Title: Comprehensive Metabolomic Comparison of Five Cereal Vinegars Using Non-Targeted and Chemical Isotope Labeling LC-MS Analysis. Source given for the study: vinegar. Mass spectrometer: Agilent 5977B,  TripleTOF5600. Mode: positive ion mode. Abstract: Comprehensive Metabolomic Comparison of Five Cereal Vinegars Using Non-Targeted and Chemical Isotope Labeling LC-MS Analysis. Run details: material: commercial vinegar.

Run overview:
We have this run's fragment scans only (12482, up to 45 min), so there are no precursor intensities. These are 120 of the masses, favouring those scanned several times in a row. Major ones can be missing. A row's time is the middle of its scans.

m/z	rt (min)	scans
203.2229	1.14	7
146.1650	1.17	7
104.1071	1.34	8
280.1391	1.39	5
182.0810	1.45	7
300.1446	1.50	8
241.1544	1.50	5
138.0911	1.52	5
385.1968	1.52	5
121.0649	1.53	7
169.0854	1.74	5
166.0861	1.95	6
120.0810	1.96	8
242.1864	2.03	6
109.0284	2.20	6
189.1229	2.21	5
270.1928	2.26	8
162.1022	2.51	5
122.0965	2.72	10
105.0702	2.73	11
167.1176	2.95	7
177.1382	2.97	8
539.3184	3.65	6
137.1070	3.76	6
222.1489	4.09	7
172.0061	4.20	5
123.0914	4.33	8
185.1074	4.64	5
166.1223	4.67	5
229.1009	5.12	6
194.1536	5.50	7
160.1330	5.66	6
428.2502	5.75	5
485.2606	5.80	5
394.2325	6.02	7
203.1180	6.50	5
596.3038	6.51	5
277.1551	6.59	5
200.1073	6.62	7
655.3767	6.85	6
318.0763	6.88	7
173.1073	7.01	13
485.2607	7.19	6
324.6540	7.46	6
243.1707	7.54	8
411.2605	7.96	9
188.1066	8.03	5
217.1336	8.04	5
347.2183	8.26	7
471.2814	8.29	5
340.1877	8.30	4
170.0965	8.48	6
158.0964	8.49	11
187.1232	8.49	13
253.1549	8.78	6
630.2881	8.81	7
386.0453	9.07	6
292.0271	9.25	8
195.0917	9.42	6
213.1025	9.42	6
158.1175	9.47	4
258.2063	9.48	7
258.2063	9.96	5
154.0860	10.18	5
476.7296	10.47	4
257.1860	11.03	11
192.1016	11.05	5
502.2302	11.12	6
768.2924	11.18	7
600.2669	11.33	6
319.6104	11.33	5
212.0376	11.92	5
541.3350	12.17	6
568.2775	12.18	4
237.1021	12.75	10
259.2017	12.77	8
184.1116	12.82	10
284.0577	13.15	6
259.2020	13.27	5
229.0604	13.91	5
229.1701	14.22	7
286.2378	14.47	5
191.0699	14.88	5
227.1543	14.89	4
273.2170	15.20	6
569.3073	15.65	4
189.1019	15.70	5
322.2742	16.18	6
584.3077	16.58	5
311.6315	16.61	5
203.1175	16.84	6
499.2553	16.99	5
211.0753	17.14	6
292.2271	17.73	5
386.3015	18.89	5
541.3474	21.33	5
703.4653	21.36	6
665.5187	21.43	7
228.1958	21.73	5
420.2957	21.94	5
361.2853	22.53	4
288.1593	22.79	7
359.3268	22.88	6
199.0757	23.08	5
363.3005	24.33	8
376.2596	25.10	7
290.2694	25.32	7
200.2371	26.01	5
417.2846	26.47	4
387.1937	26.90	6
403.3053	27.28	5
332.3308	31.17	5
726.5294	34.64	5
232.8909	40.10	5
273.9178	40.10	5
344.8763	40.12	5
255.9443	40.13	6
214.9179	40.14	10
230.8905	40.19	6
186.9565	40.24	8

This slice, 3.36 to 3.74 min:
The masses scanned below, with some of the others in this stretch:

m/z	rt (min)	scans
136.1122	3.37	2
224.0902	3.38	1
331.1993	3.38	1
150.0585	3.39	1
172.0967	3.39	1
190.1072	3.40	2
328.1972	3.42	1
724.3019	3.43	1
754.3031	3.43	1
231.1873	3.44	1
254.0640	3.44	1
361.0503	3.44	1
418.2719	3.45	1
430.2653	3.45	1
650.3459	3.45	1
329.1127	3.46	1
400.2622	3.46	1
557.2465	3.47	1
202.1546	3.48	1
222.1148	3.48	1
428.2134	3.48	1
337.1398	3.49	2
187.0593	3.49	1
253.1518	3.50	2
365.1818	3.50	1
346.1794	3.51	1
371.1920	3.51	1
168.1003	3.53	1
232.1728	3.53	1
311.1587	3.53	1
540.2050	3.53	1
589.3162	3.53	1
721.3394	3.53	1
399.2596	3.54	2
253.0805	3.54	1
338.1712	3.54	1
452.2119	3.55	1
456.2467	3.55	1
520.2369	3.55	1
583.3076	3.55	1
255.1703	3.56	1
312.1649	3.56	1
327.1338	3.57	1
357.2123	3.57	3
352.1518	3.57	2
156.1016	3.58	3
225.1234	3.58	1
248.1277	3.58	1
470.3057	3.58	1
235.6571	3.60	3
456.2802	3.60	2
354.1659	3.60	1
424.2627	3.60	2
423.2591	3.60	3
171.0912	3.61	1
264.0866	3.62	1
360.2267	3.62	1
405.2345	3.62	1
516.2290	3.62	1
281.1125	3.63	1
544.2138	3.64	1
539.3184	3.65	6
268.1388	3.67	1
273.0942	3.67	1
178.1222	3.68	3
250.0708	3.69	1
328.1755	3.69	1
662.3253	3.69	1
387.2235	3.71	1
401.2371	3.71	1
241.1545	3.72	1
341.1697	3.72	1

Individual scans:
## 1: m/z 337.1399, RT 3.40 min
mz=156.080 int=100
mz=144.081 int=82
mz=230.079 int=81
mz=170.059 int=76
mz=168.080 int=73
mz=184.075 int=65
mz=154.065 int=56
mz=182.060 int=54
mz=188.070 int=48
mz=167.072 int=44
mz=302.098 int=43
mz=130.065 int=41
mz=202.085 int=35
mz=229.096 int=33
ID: Small ions: 144.081 C10H10N+, 130.065 C9H8N+. Possible markers: 130.065 (indole methylene). Formula: undetermined. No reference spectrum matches.

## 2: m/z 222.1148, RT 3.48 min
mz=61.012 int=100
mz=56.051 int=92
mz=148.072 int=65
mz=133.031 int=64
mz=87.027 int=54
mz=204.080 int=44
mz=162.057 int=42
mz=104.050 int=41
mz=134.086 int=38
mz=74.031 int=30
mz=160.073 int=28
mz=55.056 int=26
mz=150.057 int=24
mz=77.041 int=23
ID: Small ions: 104.050 C7H6N+. Formula: undetermined. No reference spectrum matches.

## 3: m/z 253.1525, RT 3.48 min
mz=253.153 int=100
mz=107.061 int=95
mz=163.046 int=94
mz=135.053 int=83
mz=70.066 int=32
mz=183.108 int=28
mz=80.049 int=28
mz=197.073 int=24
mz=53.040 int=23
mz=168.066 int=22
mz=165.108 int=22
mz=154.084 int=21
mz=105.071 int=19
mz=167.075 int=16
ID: Tentatively Valylleucine, CC(C)CC(NC(=O)C(N)C(C)C)C(=O)O or a related isomer (C11H22N2O3, [M+Na]+). Class: Carboxylic acids and derivatives. Another ion of the same compound would help confirm this.
Annotated peaks:
  53.040 C4H5+
  70.066 C4H8N+
  80.049 C5H6N+
  105.071 C8H9+
  107.061 C6H7N2+
  135.053 C5H8N2NaO+
  154.084 C6H13NNaO2+
  253.153 C11H22N2NaO3+ (precursor)

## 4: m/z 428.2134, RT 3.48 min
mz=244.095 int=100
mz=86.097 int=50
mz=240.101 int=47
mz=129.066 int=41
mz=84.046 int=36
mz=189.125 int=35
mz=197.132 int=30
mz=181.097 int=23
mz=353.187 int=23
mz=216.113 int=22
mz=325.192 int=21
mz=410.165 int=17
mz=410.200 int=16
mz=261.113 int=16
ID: Ion formula probably C21H31N3NaO5+. Another ion of the same compound would help confirm this.
Annotated peaks:
  86.097 C5H12N+
  129.066 C5H9N2O2+
  181.097 C9H13N2O2+
  261.113 C15H17O4+
  325.192 C20H25N2O2+

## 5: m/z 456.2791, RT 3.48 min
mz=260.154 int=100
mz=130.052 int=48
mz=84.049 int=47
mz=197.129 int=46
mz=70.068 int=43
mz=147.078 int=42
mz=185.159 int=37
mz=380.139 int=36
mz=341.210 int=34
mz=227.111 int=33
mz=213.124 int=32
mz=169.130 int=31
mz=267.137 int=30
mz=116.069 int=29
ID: Ion C21H38N5O6+, likely [M+H]+ of C21H37N5O6; structure open. Class: Polypeptides. This scan alone may not settle the call.
Structure candidates for C21H37N5O6 [M+H]+, most likely first:
  0.17 CC(N)C(=O)N1CCCC1C(=O)NC(C(=O)NC(C(=O)NC(C)C(=O)O)C(C)C)C(C)C (in silico)
  0.83 not listed
Annotated peaks:
  130.052 C8H6N2+•
  147.078 C5H11N2O3+
  197.129 C10H17N2O2+
  213.124 C10H17N2O3+
  260.154 C15H20N2O2+•
  267.137 C18H19O2+
  341.210 C17H29N2O5+

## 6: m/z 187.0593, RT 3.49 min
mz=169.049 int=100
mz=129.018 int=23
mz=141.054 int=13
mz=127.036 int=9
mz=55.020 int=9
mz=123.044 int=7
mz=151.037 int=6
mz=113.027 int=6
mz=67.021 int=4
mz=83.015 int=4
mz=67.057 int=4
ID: Ion C8H11O5+, likely [M+H]+ of C8H10O5; structure open.
Annotated peaks:
  123.044 C7H7O2+
  129.018 C5H5O4+
  141.054 C7H9O3+
  169.049 C8H9O4+

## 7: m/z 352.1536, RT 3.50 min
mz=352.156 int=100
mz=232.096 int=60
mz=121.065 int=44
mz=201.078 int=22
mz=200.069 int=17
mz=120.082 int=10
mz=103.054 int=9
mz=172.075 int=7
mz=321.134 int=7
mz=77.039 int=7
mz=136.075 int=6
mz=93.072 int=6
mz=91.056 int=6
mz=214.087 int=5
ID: Ion formula C21H22NO4+; adduct and structure open.
Annotated peaks:
  77.039 C6H5+
  103.054 C8H7+
  121.065 C8H9O+
  201.078 C12H11NO2+•
  214.087 C13H12NO2+
  232.096 C13H14NO3+
  352.156 C21H22NO4+ (precursor)

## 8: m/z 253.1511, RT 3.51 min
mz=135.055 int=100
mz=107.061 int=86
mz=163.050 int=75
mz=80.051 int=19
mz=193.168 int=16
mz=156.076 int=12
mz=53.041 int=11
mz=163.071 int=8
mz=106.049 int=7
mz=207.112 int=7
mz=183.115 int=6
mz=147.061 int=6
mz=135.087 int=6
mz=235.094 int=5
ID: Ion formula C11H22N2NaO3+; adduct and structure open. Another ion of the same compound would help confirm this.

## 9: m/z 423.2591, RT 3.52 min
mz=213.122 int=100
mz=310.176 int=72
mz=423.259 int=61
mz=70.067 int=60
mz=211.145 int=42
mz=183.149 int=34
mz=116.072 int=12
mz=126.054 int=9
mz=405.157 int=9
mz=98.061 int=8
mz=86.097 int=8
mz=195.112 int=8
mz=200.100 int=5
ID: Ion C21H35N4O5+, likely [M+H]+ of C21H34N4O5; structure open.

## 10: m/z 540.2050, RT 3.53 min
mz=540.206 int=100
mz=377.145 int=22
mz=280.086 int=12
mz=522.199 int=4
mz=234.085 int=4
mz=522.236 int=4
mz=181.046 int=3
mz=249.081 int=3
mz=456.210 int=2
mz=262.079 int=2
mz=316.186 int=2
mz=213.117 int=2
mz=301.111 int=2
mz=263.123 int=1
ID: Ion formula probably C24H31N5NaO8+.
Annotated peaks:
  181.046 C4H9N2O6+
  249.081 C5H14N4NaO6+
  301.111 C9H18N4NaO6+
  522.199 C24H29N5NaO7+
  540.206 C24H31N5NaO8+ (precursor)

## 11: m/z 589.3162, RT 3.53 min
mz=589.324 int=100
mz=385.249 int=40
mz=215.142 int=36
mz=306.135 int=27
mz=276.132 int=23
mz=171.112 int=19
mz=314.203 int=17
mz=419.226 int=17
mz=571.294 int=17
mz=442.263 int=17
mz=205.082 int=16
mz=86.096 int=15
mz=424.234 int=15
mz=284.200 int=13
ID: Small ions: 86.096 C5H12N+. Possible markers: 86.096 (leucine or isoleucine immonium). Formula: undetermined. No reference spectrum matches.

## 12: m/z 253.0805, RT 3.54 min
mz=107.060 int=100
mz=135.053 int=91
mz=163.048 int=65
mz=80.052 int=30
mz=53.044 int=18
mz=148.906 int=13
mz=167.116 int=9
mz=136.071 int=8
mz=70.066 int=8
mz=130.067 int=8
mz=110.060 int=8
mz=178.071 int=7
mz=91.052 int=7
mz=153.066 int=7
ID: Ion formula C11H13N2O5+; adduct and structure open. Possibly formed in the source.
Annotated peaks:
  107.060 C6H7N2+
  110.060 C6H8NO+
  130.067 C9H8N+
  153.066 C7H9N2O2+

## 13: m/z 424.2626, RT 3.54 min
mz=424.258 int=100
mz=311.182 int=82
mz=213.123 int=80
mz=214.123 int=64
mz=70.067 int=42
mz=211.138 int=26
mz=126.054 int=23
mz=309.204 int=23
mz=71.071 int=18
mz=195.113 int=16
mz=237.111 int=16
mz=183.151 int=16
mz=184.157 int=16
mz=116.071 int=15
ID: Ion C21H35N4O5+, likely [M+H]+ of C21H34N4O5; structure open. Class: Polypeptides. What was isolated is the M+1 isotope of that ion.

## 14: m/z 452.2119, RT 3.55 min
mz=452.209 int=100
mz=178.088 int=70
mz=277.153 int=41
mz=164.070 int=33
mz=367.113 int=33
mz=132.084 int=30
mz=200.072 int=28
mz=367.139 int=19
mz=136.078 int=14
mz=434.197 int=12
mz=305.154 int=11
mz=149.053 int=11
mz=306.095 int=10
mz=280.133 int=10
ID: Formula: undetermined. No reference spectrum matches.

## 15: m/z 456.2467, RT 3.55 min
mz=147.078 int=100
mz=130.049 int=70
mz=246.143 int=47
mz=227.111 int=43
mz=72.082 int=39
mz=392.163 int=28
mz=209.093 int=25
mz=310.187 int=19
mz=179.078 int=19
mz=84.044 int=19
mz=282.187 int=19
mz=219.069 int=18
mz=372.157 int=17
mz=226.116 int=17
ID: Small ions: 72.082 C4H10N+. Formula: undetermined. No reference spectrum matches.

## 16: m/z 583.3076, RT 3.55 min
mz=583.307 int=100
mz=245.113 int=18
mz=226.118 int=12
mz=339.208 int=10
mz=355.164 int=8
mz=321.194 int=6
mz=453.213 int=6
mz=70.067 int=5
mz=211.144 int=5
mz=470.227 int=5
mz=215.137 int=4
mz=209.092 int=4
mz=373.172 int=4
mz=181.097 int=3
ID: Ion formula probably C26H43N6O9+.
Structure candidates for C26H42N6O9 [M+H]+, most likely first:
  0.10 CCC(C)C(NC(=O)C(CCC(=O)O)NC(=O)C(CCC(N)=O)NC(=O)C1CCCN1)C(=O)N1CCCC1C(=O)O (in silico)
  0.03 CCC(C)C(NC(=O)C1CCCN1C(=O)C1CCCN1C(=O)C(C)N)C(=O)NC(CCC(=O)O)C(=O)NCC(=O)O
  0.87 not listed
Annotated peaks:
  181.097 C9H13N2O2+
  211.144 C11H19N2O2+
  339.208 C21H27N2O2+
  373.172 C15H25N4O7+
  583.307 C26H43N6O9+ (precursor)

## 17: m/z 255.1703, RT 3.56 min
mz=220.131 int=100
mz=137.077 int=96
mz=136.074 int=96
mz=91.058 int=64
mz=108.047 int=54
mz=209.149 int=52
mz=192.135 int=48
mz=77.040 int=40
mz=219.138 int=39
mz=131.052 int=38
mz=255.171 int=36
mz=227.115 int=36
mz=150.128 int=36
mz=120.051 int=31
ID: Small ions: 150.128 C10H16N+. Formula: undetermined. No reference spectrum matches.

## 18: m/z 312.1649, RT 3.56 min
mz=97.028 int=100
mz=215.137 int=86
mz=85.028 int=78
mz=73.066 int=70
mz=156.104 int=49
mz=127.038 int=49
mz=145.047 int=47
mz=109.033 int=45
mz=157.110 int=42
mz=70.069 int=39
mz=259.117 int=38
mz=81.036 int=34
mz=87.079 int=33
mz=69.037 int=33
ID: Ion formula probably C12H26NO8+.

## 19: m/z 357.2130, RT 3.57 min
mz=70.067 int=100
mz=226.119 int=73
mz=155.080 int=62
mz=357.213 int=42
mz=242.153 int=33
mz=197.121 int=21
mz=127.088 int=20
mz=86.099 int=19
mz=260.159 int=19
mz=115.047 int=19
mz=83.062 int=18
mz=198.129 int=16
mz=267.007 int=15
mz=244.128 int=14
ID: Ion C16H29N4O5+, likely [M+H]+ of C16H28N4O5; structure open.

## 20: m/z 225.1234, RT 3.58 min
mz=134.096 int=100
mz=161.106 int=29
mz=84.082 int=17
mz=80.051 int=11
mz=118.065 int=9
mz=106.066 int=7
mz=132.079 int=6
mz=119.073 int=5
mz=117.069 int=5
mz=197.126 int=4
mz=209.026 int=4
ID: Ion formula probably C11H17N2O3+. This scan alone may not settle the call.

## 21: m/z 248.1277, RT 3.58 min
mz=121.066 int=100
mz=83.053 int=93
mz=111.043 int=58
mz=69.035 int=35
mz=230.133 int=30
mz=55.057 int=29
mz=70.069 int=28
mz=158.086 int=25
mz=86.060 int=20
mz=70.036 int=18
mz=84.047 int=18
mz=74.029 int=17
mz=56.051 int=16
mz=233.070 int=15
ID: Ion C14H18NO3+, likely [M+H]+ of C14H17NO3; structure open. Some main peaks are unassigned, so the spectrum may be mixed.

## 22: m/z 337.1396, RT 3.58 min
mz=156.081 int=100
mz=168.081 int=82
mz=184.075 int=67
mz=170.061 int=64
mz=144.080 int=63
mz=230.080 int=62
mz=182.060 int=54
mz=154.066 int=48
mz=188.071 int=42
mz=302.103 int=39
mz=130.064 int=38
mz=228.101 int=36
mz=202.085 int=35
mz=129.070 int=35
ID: C16H21N2O6+ fits the precursor's mass; [M+H]+ of C16H20N2O6. Structure not assigned.
Annotated peaks:
  129.070 C10H9+
  154.066 C11H8N+
  156.081 C11H10N+
  168.081 C12H10N+
  170.061 C11H8NO+
  182.060 C12H8NO+
  188.071 C11H10NO2+
  228.101 C14H14NO2+
  230.080 C10H14O6+•
  302.103 C16H16NO5+

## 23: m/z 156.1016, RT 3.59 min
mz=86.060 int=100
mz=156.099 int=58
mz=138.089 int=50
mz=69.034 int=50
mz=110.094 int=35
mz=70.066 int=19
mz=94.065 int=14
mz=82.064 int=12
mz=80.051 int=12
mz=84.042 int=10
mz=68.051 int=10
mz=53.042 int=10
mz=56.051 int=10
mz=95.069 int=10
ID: Small ions: 94.065 C6H8N+, 86.060 C4H8NO+, 70.066 C4H8N+. Possible markers: 70.066 (proline immonium). Formula: undetermined. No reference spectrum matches.

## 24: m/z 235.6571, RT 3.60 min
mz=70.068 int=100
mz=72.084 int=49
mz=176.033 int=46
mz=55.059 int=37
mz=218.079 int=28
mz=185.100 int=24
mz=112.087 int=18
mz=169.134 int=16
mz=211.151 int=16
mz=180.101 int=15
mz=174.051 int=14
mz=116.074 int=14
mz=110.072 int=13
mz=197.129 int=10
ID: Formula: undetermined. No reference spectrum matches.

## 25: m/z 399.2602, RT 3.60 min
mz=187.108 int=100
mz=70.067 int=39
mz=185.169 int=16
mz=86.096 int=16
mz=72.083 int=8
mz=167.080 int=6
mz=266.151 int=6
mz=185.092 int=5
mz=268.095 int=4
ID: Ion C19H35N4O5+, likely [M+H]+ of C19H34N4O5; structure open. Class: Polypeptides.
Structure candidates for C19H34N4O5 [M+H]+, most likely first:
  0.06 CC(C)CC(N)C(=O)NC(C(=O)N1CCCC1C(=O)NC(C)C(=O)O)C(C)C (in silico)
  0.04 CCC(C)C(N)C(=O)NC(C(=O)N1CCCC1C(=O)NC(C)C(=O)O)C(C)C (in silico)
  0.04 CCC(C)C(NC(=O)C(N)C(C)C)C(=O)N1CCCC1C(=O)NC(C)C(=O)O (in silico)
  0.86 not listed
Annotated peaks:
  86.096 C5H12N+
  185.092 C8H13N2O3+
  187.108 C8H15N2O3+
  266.151 C13H20N3O3+

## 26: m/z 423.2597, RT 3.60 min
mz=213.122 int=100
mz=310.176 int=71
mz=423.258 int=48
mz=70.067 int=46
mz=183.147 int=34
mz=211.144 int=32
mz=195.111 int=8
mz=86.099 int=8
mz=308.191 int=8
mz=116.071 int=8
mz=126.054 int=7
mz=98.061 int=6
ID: Small ions: 116.071 C5H10NO2+, 98.061 C5H8NO+. Formula: undetermined. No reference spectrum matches.

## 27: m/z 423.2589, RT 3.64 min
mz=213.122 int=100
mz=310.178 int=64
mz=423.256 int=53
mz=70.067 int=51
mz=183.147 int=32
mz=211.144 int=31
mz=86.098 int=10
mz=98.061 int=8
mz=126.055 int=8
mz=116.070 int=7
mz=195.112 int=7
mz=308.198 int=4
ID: Small ions: 116.070 C5H10NO2+, 98.061 C5H8NO+. Formula: undetermined. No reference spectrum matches.

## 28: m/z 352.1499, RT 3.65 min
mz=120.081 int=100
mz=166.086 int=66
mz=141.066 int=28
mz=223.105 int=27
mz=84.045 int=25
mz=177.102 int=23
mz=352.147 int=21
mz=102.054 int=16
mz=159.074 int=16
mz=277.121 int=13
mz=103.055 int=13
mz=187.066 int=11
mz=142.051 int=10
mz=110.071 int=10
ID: Tentatively Glu-Gly-Phe, NC(CCC(=O)O)C(=O)NCC(=O)NC(Cc1ccccc1)C(=O)O or a related isomer (C16H21N3O6, [M+H]+).
Structure candidates for C16H21N3O6 [M+H]+, most likely first:
  0.22 Glu-Gly-Phe, NC(CCC(=O)O)C(=O)NCC(=O)NC(Cc1ccccc1)C(=O)O
  0.06 NC(CCC(=O)NCC(=O)NC(Cc1ccccc1)C(=O)O)C(=O)O (in silico)
  0.72 not listed
Annotated peaks:
  84.045 C4H6NO+
  102.054 C4H8NO2+
  103.055 C8H7+
  110.071 C5H8N3+
  120.081 C8H10N+
  141.066 C6H9N2O2+
  142.051 C6H8NO3+
  177.102 C10H13N2O+
  352.147 C16H22N3O6+ (precursor)

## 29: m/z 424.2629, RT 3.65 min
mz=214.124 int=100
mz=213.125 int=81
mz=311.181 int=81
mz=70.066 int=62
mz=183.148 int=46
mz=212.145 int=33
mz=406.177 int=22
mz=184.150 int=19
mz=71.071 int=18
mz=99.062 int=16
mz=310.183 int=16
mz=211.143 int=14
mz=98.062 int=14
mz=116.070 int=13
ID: Ion C21H35N4O5+, likely [M+H]+ of C21H34N4O5; structure open. Class: Polypeptides. What was isolated is the M+1 isotope of that ion.

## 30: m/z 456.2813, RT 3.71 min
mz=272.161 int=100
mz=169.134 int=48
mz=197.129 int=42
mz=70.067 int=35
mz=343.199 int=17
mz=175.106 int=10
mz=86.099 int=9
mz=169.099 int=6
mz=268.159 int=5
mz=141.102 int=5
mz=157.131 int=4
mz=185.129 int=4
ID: Ion C21H38N5O6+, likely [M+H]+ of C21H37N5O6; structure open. Class: Polypeptides.
Annotated peaks:
  141.102 C7H13N2O+
  169.099 C8H13N2O2+
  169.134 C9H17N2O+
  185.129 C9H17N2O2+
  197.129 C10H17N2O2+
  272.161 C12H22N3O4+
  343.199 C15H27N4O5+

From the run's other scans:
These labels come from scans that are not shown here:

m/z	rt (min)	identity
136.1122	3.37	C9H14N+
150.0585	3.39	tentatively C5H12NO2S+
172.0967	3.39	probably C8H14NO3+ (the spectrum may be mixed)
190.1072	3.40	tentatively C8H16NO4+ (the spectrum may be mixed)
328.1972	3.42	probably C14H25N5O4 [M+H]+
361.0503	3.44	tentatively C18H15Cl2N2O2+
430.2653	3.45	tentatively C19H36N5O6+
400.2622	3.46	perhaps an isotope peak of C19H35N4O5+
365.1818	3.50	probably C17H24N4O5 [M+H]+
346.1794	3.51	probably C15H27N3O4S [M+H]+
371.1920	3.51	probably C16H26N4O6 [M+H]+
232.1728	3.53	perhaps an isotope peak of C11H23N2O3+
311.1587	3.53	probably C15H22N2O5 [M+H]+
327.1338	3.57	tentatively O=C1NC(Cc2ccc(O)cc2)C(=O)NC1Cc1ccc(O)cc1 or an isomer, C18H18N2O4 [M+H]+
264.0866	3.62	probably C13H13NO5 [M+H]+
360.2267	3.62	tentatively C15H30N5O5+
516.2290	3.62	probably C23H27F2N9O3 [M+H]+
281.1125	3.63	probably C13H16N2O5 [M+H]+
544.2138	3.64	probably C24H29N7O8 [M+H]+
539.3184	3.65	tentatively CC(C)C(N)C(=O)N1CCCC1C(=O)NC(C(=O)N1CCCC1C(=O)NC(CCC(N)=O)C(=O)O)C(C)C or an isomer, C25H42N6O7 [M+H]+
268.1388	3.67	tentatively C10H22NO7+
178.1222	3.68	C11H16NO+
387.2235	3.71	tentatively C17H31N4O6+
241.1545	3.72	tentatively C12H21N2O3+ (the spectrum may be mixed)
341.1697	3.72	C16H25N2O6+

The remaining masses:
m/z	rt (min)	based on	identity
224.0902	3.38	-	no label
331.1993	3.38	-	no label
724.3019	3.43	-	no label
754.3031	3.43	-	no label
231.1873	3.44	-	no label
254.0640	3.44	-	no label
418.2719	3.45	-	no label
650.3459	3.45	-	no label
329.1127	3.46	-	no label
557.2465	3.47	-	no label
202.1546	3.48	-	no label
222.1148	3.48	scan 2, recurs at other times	no label (perhaps background, or a peak's tail)
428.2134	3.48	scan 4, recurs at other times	tentatively C21H31N3NaO5+ (perhaps background, or a peak's tail)
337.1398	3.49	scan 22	probably C16H20N2O6 [M+H]+
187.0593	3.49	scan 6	probably C8H10O5 [M+H]+
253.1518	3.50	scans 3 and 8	tentatively Valylleucine or an isomer, C11H22N2O3 [M+Na]+
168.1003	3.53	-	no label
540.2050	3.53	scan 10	tentatively C24H31N5NaO8+
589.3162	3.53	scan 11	no label
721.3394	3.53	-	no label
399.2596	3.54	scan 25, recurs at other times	probably C19H34N4O5 [M+H]+ (perhaps background, or a peak's tail)
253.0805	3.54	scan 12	probably C11H13N2O5+
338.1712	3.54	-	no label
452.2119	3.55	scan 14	no label
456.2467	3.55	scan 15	no label
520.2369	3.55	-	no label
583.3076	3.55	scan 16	tentatively C26H43N6O9+
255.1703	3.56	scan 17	no label
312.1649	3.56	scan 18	tentatively C12H26NO8+
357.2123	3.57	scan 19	probably C16H28N4O5 [M+H]+
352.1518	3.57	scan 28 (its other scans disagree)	tentatively Glu-Gly-Phe or an isomer, C16H21N3O6 [M+H]+
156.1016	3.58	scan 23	no label
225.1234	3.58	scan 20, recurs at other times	tentatively C11H17N2O3+ (perhaps background, or a peak's tail)
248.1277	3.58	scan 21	probably C14H17NO3 [M+H]+ (the spectrum may be mixed)
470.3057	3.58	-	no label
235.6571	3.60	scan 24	no label
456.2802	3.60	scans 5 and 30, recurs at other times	probably C21H37N5O6 [M+H]+ (perhaps background, or a peak's tail)
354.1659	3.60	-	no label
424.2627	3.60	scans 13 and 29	perhaps an isotope peak of C21H35N4O5+
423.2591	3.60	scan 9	probably C21H34N4O5 [M+H]+
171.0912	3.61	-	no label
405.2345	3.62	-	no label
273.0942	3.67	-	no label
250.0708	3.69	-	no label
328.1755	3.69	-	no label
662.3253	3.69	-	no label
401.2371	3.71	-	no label